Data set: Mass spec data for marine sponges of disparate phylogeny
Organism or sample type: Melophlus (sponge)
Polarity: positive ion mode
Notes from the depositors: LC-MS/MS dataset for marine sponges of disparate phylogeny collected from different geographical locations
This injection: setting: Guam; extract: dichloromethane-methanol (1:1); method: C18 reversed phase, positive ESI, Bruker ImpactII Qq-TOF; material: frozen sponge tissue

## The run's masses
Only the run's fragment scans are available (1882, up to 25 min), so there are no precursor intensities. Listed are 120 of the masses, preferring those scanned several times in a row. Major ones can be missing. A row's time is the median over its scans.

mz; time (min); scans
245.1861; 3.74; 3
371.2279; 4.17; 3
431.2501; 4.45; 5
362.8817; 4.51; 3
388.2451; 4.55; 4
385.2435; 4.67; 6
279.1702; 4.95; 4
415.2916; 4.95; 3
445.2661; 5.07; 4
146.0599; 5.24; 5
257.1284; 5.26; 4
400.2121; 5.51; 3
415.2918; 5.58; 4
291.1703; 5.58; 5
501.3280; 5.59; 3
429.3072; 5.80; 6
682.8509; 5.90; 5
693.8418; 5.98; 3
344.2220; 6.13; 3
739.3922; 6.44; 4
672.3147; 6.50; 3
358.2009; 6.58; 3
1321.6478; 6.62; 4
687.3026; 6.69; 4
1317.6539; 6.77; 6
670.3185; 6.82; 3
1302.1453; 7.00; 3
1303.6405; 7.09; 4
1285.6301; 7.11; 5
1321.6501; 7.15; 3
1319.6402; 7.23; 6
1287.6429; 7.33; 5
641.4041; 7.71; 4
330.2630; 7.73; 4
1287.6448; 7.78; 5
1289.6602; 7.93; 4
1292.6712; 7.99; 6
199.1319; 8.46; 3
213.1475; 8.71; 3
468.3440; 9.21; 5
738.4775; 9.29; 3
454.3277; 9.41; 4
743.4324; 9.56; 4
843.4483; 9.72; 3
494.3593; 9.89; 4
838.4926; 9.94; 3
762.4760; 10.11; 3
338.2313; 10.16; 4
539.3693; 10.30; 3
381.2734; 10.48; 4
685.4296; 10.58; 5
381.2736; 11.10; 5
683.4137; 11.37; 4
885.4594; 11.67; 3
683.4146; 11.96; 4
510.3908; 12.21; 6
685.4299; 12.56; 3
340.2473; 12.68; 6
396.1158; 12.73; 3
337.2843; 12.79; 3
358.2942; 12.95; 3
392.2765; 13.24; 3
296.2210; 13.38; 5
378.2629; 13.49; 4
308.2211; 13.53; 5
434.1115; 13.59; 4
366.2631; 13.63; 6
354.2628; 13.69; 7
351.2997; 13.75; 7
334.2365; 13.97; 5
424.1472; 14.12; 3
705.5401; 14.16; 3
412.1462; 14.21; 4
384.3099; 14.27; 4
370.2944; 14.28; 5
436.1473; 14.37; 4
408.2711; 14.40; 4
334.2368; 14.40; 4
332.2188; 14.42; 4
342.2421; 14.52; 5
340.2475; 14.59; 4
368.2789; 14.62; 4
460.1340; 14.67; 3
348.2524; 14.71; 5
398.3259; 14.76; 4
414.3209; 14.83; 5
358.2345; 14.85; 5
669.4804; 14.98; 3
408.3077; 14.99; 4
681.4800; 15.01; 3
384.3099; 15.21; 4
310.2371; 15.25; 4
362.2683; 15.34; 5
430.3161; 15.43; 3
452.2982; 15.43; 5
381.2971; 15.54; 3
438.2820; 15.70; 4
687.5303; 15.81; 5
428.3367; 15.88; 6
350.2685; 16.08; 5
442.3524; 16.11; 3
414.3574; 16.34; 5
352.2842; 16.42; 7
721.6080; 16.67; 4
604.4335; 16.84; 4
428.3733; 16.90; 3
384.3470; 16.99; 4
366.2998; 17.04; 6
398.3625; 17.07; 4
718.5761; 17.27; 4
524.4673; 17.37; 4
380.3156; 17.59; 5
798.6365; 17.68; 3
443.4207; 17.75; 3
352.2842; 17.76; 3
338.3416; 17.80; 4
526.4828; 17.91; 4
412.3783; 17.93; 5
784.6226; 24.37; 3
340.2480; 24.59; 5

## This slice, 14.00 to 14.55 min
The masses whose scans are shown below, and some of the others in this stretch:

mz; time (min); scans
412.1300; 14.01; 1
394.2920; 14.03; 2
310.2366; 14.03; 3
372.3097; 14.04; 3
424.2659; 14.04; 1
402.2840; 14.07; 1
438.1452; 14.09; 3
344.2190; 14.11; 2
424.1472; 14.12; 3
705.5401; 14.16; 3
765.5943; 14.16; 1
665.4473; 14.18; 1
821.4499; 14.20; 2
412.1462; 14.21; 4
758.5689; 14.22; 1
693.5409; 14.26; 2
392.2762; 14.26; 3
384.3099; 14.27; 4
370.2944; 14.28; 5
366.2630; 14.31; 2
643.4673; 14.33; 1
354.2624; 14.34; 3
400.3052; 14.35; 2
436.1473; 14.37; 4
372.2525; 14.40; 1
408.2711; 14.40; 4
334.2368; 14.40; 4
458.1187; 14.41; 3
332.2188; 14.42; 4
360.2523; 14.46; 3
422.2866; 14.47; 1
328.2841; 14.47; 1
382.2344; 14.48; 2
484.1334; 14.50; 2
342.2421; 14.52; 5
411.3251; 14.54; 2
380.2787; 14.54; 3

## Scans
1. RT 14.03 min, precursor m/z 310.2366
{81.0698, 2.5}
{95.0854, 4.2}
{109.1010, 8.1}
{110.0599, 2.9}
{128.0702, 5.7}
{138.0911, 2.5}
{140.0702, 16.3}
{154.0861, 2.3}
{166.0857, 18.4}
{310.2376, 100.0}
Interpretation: C18H31NO3, [M+H]+, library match (level 2). SMILES CCCCCCCCCCCC(=O)c1c(O)c(C)n(C)c1O The spectrum does not place double bonds or branches.
Peak formulas, by exact mass:
  m/z 310.2376 precursor
  m/z 166.0857 C9H12NO2+ (C9H20O lost)
  m/z 154.0861 C8H12NO2+ (C10H20O lost)
  m/z 140.0702 C7H10NO2+ (C11H22O lost)
  m/z 138.0911 C8H12NO+ (C10H20O2 lost)
  m/z 128.0702 C6H10NO2+ (C12H22O lost)
  m/z 110.0599 C6H8NO+
  m/z 109.1010 C8H13+
  m/z 95.0854 C7H11+
  m/z 81.0698 C6H9+

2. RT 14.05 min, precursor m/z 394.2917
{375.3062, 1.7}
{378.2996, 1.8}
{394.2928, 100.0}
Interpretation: The ion is C21H41NNaO4+. Another ion of the same compound would help confirm this.

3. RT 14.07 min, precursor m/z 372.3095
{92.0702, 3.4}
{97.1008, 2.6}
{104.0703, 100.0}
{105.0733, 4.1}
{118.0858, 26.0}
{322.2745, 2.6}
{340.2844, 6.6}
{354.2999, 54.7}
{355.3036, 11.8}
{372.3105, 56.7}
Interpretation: The ion is C21H42NO4+. Class: Carboxylic acids and derivatives.
Peak formulas, by exact mass:
  m/z 372.3105 precursor
  m/z 354.2999 C21H40NO3+ (H2O lost)
  m/z 340.2844 C20H38NO3+ (CH4O lost)
  m/z 118.0858 C5H12NO2+
  m/z 104.0703 C4H10NO2+

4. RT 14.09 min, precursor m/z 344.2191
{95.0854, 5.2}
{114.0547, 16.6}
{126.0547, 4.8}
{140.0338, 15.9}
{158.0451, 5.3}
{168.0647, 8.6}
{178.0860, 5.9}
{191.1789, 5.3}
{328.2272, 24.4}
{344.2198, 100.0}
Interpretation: C19H31NNaO3+; most likely C19H31NO3 as [M+Na]+. No structure assigned. Another ion of the same compound would help confirm this.
Peak formulas, by exact mass:
  m/z 344.2198 precursor
  m/z 191.1789 C14H23+ (C5H8NNaO3 lost)
  m/z 178.0860 C10H12NO2+ (C9H19NaO lost)
  m/z 168.0647 C8H10NO3+ (C11H21Na lost)
  m/z 140.0338 C6H6NO3+
  m/z 126.0547 C6H8NO2+
  m/z 114.0547 C5H8NO2+
  m/z 95.0854 C7H11+

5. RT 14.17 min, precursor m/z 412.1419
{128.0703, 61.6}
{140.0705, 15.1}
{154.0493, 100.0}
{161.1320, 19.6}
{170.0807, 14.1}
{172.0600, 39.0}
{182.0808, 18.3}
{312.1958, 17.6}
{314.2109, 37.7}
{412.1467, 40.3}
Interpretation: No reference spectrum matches. Candidate ion formulas, none certain: C19H26NO7S+ 0.18. Small ions: 161.1320 C12H17+.

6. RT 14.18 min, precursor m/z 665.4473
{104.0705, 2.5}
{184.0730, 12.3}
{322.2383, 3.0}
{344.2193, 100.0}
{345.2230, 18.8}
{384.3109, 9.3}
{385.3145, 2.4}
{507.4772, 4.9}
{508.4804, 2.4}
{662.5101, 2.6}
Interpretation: Appears at about the same time as scan 4, and the two masses fit one molecule, C19H31NO3, as [M+Na]+ there and [2M+Na]+ here. The ion is then C38H62N2NaO6+.
Peak formulas, by exact mass:
  m/z 384.3109 C22H42NO4+

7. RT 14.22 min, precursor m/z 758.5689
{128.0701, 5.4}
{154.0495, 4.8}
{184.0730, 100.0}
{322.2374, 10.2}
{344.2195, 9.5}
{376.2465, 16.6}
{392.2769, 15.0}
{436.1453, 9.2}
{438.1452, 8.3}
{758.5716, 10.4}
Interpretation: Lipid: PC 34:2 (C42H80NO8P, [M+H]+).
Peak formulas, by exact mass:
  m/z 758.5716 precursor
  m/z 392.2769 C23H38NO4+
  m/z 376.2465 C22H34NO4+
  m/z 322.2374 C19H32NO3+
  m/z 184.0730 C5H15NO4P+
  m/z 154.0495 C7H8NO3+
  m/z 128.0701 C6H10NO2+

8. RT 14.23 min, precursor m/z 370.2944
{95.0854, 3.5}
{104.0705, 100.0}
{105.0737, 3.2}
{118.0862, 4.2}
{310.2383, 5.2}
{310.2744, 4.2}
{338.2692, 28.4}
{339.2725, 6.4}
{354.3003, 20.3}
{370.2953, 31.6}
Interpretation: The ion is C21H40NO4+. Class: Carboxylic acids and derivatives.
Peak formulas, by exact mass:
  m/z 370.2953 precursor
  m/z 338.2692 C20H36NO3+ (CH4O lost)
  m/z 310.2744 C19H36NO2+ (C2H4O2 lost)
  m/z 310.2383 C18H32NO3+ (C3H8O lost)
  m/z 118.0862 C5H12NO2+
  m/z 104.0705 C4H10NO2+

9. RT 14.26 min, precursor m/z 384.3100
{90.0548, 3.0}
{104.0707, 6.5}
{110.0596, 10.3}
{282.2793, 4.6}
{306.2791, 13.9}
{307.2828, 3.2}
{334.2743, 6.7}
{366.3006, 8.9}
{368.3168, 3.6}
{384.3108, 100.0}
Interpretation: The ion is C22H42NO4+.
Peak formulas, by exact mass:
  m/z 384.3108 precursor
  m/z 366.3006 C22H40NO3+ (H2O lost)
  m/z 334.2743 C21H36NO2+
  m/z 306.2791 C20H36NO+ (C2H6O3 lost)
  m/z 282.2793 C18H36NO+ (C4H6O3 lost)
  m/z 110.0596 C6H8NO+
  m/z 104.0707 C4H10NO2+
  m/z 90.0548 C3H8NO2+

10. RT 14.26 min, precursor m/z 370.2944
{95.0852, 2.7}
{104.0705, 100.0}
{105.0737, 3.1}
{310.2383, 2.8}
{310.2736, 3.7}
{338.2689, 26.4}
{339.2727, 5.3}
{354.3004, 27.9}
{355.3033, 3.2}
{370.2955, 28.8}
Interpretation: The ion is C21H40NO4+. Class: Carboxylic acids and derivatives.
Peak formulas, by exact mass:
  m/z 370.2955 precursor
  m/z 338.2689 C20H36NO3+ (CH4O lost)
  m/z 104.0705 C4H10NO2+

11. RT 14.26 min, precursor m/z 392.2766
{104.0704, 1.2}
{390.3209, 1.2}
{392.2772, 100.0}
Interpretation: The ion is C21H39NNaO4+. Another ion of the same compound would help confirm this.

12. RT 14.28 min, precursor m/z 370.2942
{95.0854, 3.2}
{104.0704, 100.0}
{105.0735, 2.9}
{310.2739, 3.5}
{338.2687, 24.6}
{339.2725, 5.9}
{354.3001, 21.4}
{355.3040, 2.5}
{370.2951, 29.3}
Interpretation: The ion is C21H40NO4+. Class: Carboxylic acids and derivatives.
Peak formulas, by exact mass:
  m/z 370.2951 precursor
  m/z 338.2687 C20H36NO3+ (CH4O lost)
  m/z 104.0704 C4H10NO2+

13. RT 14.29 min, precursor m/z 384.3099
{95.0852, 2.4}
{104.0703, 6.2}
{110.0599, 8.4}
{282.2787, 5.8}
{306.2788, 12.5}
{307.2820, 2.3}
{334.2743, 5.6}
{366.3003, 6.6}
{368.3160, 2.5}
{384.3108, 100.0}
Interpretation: The ion is C22H42NO4+.
Peak formulas, by exact mass:
  m/z 384.3108 precursor
  m/z 366.3003 C22H40NO3+ (H2O lost)
  m/z 334.2743 C21H36NO2+
  m/z 306.2788 C20H36NO+ (C2H6O3 lost)
  m/z 282.2787 C18H36NO+ (C4H6O3 lost)
  m/z 110.0599 C6H8NO+
  m/z 104.0703 C4H10NO2+
  m/z 95.0852 C7H11+

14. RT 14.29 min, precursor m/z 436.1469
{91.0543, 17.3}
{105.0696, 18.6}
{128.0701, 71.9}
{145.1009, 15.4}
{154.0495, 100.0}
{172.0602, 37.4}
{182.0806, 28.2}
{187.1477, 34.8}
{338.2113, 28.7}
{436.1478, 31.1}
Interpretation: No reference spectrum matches. Candidate ion formulas, none certain: C17H26NO12+ 0.51. If C17H26NO12+: assigned ions: 187.1477 C14H19+, 182.0806 C9H12NO3+, 172.0602 C7H10NO4+, 154.0495 C7H8NO3+, 145.1009 C11H13+, 128.0701 C6H10NO2+, 105.0696 C8H9+, 91.0543 C7H7+.

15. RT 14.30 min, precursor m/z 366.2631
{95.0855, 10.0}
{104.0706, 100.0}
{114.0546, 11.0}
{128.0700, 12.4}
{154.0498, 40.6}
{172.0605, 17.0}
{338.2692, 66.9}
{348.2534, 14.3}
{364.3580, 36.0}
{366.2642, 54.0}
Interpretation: The ion is C21H36NO4+.
Peak formulas, by exact mass:
  m/z 366.2642 precursor
  m/z 348.2534 C21H34NO3+ (H2O lost)
  m/z 338.2692 C20H36NO3+ (CO lost)
  m/z 172.0605 C7H10NO4+ (C14H26 lost)
  m/z 154.0498 C7H8NO3+
  m/z 128.0700 C6H10NO2+
  m/z 114.0546 C5H8NO2+
  m/z 104.0706 C4H10NO2+
  m/z 95.0855 C7H11+

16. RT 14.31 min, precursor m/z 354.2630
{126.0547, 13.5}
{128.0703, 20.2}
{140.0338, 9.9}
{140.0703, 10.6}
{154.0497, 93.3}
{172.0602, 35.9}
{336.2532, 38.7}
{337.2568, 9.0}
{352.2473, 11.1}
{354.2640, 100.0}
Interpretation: C20H36NO4+; most likely C20H35NO4 as [M+H]+. No structure assigned.
Peak formulas, by exact mass:
  m/z 354.2640 precursor
  m/z 336.2532 C20H34NO3+ (H2O lost)
  m/z 172.0602 C7H10NO4+ (C13H26 lost)
  m/z 154.0497 C7H8NO3+
  m/z 140.0703 C7H10NO2+
  m/z 140.0338 C6H6NO3+
  m/z 128.0703 C6H10NO2+
  m/z 126.0547 C6H8NO2+

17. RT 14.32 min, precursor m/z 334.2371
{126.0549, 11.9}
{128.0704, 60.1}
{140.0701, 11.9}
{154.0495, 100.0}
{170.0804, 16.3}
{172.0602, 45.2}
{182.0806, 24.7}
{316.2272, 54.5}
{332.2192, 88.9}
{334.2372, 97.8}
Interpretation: The ion is C20H32NO3+.
Peak formulas, by exact mass:
  m/z 334.2372 precursor
  m/z 316.2272 C20H30NO2+ (H2O lost)
  m/z 182.0806 C9H12NO3+ (C11H20 lost)
  m/z 170.0804 C8H12NO3+ (C12H20 lost)
  m/z 154.0495 C7H8NO3+ (C13H24 lost)
  m/z 140.0701 C7H10NO2+ (C13H22O lost)
  m/z 128.0704 C6H10NO2+
  m/z 126.0549 C6H8NO2+

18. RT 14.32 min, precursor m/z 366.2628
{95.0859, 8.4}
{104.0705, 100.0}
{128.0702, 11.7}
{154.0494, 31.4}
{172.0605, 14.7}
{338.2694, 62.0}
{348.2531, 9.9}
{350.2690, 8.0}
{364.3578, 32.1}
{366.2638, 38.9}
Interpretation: The ion is C21H36NO4+.
Peak formulas, by exact mass:
  m/z 366.2638 precursor
  m/z 348.2531 C21H34NO3+ (H2O lost)
  m/z 338.2694 C20H36NO3+ (CO lost)
  m/z 172.0605 C7H10NO4+ (C14H26 lost)
  m/z 154.0494 C7H8NO3+
  m/z 128.0702 C6H10NO2+
  m/z 104.0705 C4H10NO2+
  m/z 95.0859 C7H11+

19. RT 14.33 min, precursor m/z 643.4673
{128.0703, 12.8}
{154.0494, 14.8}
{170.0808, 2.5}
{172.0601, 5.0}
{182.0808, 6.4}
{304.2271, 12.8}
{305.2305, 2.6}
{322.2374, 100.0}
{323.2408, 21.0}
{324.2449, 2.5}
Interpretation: Best ion formula, uncertain: C38H63N2O6+. Another ion of the same compound would help confirm this.
Peak formulas, by exact mass:
  m/z 322.2374 C19H32NO3+
  m/z 304.2271 C19H30NO2+
  m/z 182.0808 C9H12NO3+
  m/z 172.0601 C7H10NO4+
  m/z 154.0494 C7H8NO3+
  m/z 128.0703 C6H10NO2+

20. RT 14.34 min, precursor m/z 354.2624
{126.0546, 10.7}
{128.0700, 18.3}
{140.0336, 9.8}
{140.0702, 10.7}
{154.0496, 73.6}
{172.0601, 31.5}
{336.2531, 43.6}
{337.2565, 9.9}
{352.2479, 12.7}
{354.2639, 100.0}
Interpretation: C20H36NO4+; most likely C20H35NO4 as [M+H]+. No structure assigned.
Peak formulas, by exact mass:
  m/z 354.2639 precursor
  m/z 336.2531 C20H34NO3+ (H2O lost)
  m/z 172.0601 C7H10NO4+ (C13H26 lost)
  m/z 154.0496 C7H8NO3+
  m/z 140.0702 C7H10NO2+
  m/z 140.0336 C6H6NO3+
  m/z 128.0700 C6H10NO2+
  m/z 126.0546 C6H8NO2+

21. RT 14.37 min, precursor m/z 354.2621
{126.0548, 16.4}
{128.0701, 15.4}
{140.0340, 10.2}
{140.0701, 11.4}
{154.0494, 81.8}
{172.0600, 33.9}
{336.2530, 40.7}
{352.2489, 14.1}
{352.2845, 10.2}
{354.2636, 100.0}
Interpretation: C20H36NO4+; most likely C20H35NO4 as [M+H]+. No structure assigned.
Peak formulas, by exact mass:
  m/z 354.2636 precursor
  m/z 336.2530 C20H34NO3+ (H2O lost)
  m/z 172.0600 C7H10NO4+ (C13H26 lost)
  m/z 154.0494 C7H8NO3+
  m/z 140.0701 C7H10NO2+
  m/z 140.0340 C6H6NO3+
  m/z 128.0701 C6H10NO2+
  m/z 126.0548 C6H8NO2+

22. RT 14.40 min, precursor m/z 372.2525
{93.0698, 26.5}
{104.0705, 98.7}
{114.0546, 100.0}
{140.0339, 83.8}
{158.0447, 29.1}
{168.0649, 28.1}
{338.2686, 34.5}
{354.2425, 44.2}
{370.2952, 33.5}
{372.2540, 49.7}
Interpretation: C23H34NO3+; most likely C23H33NO3 as [M+H]+. No structure assigned.
Peak formulas, by exact mass:
  m/z 372.2540 precursor
  m/z 354.2425 C23H32NO2+ (H2O lost)
  m/z 168.0649 C8H10NO3+
  m/z 140.0339 C6H6NO3+
  m/z 114.0546 C5H8NO2+
  m/z 104.0705 C4H10NO2+
  m/z 93.0698 C7H9+

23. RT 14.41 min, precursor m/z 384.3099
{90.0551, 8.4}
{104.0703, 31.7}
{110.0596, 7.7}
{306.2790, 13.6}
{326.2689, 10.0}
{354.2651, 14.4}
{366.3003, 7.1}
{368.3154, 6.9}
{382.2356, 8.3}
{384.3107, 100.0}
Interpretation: The ion is C22H42NO4+. Class: Carboxylic acids and derivatives.
Peak formulas, by exact mass:
  m/z 384.3107 precursor
  m/z 366.3003 C22H40NO3+ (H2O lost)
  m/z 354.2651 C20H36NO4+ (C2H6 lost)
  m/z 326.2689 C19H36NO3+ (C3H6O lost)
  m/z 306.2790 C20H36NO+ (C2H6O3 lost)
  m/z 110.0596 C6H8NO+
  m/z 104.0703 C4H10NO2+
  m/z 90.0551 C3H8NO2+

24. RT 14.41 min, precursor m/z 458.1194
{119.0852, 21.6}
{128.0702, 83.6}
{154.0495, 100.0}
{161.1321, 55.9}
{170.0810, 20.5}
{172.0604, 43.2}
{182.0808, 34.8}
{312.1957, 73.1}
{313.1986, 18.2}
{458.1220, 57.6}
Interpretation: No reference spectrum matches. Formula: undetermined. Small ions: 161.1321 C12H17+, 119.0852 C9H11+.

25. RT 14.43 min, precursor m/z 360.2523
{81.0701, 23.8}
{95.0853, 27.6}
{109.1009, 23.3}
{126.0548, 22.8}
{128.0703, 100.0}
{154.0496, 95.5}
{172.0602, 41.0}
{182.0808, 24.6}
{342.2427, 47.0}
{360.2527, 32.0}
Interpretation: C22H34NO3+; most likely C22H33NO3 as [M+H]+. No structure assigned.
Peak formulas, by exact mass:
  m/z 360.2527 precursor
  m/z 342.2427 C22H32NO2+ (H2O lost)
  m/z 182.0808 C9H12NO3+ (C13H22 lost)
  m/z 154.0496 C7H8NO3+
  m/z 128.0703 C6H10NO2+
  m/z 126.0548 C6H8NO2+
  m/z 109.1009 C8H13+
  m/z 95.0853 C7H11+
  m/z 81.0701 C6H9+

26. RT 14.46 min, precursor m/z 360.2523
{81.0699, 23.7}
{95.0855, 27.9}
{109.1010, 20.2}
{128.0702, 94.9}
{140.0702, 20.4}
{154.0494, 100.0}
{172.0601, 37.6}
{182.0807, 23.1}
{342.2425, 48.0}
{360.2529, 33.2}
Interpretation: C22H34NO3+; most likely C22H33NO3 as [M+H]+. No structure assigned.
Peak formulas, by exact mass:
  m/z 360.2529 precursor
  m/z 342.2425 C22H32NO2+ (H2O lost)
  m/z 182.0807 C9H12NO3+ (C13H22 lost)
  m/z 154.0494 C7H8NO3+
  m/z 140.0702 C7H10NO2+
  m/z 128.0702 C6H10NO2+
  m/z 109.1010 C8H13+
  m/z 95.0855 C7H11+
  m/z 81.0699 C6H9+

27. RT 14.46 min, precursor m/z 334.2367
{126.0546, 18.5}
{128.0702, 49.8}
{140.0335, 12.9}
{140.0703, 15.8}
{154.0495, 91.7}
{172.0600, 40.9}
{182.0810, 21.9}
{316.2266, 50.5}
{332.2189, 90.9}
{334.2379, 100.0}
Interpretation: The ion is C20H32NO3+.
Peak formulas, by exact mass:
  m/z 334.2379 precursor
  m/z 316.2266 C20H30NO2+ (H2O lost)
  m/z 182.0810 C9H12NO3+ (C11H20 lost)
  m/z 154.0495 C7H8NO3+ (C13H24 lost)
  m/z 140.0703 C7H10NO2+ (C13H22O lost)
  m/z 140.0335 C6H6NO3+ (C14H26 lost)
  m/z 128.0702 C6H10NO2+
  m/z 126.0546 C6H8NO2+

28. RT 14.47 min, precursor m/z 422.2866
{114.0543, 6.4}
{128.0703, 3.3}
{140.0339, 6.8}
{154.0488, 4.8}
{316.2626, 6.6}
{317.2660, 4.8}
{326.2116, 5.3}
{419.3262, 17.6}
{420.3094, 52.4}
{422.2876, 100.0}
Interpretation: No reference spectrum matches. Formula: undetermined. Small ions: 140.0339 C6H6NO3+, 114.0543 C5H8NO2+.

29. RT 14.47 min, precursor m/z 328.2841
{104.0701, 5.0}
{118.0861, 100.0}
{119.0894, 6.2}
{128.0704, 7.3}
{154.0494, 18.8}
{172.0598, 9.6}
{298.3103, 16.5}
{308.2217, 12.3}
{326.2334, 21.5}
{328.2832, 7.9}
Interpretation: [M+H]+ of C19H37NO3; a weak lead is Val-C14:0, CCCCCCCCCCCCCC(=O)NC(C(=O)O)C(C)C or something close to it.
Peak formulas, by exact mass:
  m/z 328.2832 precursor
  m/z 128.0704 C6H10NO2+
  m/z 118.0861 C5H12NO2+
  m/z 104.0701 C4H10NO2+
Chance of each structure for C19H37NO3 [M+H]+:
  Val-C14:0, CCCCCCCCCCCCCC(=O)NC(C(=O)O)C(C)C: 0.49
  not listed: 0.51

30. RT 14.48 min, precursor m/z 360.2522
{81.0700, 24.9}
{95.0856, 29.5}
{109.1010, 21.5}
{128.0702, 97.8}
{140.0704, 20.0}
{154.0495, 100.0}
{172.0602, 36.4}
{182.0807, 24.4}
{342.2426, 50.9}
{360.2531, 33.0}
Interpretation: C22H34NO3+; most likely C22H33NO3 as [M+H]+. No structure assigned.
Peak formulas, by exact mass:
  m/z 360.2531 precursor
  m/z 342.2426 C22H32NO2+ (H2O lost)
  m/z 182.0807 C9H12NO3+ (C13H22 lost)
  m/z 154.0495 C7H8NO3+
  m/z 140.0704 C7H10NO2+
  m/z 128.0702 C6H10NO2+
  m/z 109.1010 C8H13+
  m/z 95.0856 C7H11+
  m/z 81.0700 C6H9+

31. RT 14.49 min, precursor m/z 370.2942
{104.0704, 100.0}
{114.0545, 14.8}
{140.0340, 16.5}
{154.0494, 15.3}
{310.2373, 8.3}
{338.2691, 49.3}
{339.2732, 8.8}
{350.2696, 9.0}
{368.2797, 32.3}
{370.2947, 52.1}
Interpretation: The ion is C21H40NO4+.
Peak formulas, by exact mass:
  m/z 370.2947 precursor
  m/z 338.2691 C20H36NO3+ (CH4O lost)
  m/z 310.2373 C18H32NO3+ (C3H8O lost)
  m/z 154.0494 C7H8NO3+
  m/z 140.0340 C6H6NO3+
  m/z 114.0545 C5H8NO2+
  m/z 104.0704 C4H10NO2+

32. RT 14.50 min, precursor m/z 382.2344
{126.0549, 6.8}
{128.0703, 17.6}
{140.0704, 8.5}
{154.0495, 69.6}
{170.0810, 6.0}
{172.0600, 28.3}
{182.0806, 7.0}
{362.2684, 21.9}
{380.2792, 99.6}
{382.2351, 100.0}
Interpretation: Appears at about the same time as scan 25, and the two masses fit one molecule, C22H33NO3, as [M+H]+ there and [M+Na]+ here. That would make the ion C22H33NNaO3+.

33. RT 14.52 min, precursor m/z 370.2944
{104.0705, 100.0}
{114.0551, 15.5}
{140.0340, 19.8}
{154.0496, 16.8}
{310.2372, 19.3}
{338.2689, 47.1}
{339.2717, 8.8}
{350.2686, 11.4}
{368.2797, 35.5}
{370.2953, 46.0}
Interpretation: The ion is C21H40NO4+.
Peak formulas, by exact mass:
  m/z 370.2953 precursor
  m/z 338.2689 C20H36NO3+ (CH4O lost)
  m/z 310.2372 C18H32NO3+ (C3H8O lost)
  m/z 154.0496 C7H8NO3+
  m/z 140.0340 C6H6NO3+
  m/z 114.0551 C5H8NO2+
  m/z 104.0705 C4H10NO2+

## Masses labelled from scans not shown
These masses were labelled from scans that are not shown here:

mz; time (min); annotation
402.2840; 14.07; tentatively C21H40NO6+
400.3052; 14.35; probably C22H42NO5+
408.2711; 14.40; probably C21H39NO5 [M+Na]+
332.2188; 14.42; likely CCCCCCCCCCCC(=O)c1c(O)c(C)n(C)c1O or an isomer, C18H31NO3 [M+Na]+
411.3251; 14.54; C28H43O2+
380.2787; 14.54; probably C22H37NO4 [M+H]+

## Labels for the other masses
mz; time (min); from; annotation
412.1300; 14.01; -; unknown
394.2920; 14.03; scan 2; probably C21H41NNaO4+
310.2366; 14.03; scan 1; putatively CCCCCCCCCCCC(=O)c1c(O)c(C)n(C)c1O or an isomer, C18H31NO3 [M+H]+
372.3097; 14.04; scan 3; C21H42NO4+
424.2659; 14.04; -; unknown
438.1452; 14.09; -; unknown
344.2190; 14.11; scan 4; probably C19H31NO3 [M+Na]+
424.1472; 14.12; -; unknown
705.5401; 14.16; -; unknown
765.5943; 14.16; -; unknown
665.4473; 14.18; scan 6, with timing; probably [2M+Na]+ of the molecule that gives 344.2190 (C19H31NO3)
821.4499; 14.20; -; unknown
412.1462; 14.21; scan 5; unknown
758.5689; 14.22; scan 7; PC 34:2, C42H80NO8P [M+H]+
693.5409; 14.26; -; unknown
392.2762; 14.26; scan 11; probably C21H39NNaO4+
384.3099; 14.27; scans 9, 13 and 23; C22H42NO4+
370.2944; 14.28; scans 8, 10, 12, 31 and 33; C21H40NO4+
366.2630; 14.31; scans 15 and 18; C21H36NO4+
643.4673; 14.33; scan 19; tentatively C38H63N2O6+
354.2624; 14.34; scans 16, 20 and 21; probably C20H35NO4 [M+H]+
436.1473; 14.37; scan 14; unknown
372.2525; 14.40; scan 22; probably C23H33NO3 [M+H]+
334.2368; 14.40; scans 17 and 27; C20H32NO3+
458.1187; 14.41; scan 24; unknown
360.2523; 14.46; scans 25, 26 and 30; probably C22H33NO3 [M+H]+
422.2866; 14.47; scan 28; unknown
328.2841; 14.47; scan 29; tentatively Val-C14:0 or an isomer, C19H37NO3 [M+H]+
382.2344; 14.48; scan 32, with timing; probably [M+Na]+ of the molecule that gives 360.2523 (C22H33NO3)
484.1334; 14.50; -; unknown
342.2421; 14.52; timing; probably [M+H-H2O]+ of the molecule that gives 360.2523 (C22H33NO3)

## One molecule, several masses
- At 14.11 min, 2 masses probably come from one molecule, C19H31NO3: 344.2190 [M+Na]+ and 665.4473 [2M+Na]+.
- At 14.46 min, 3 masses probably come from one molecule, C22H33NO3: 360.2523 [M+H]+, 382.2344 [M+Na]+ and 342.2421 [M+H-H2O]+.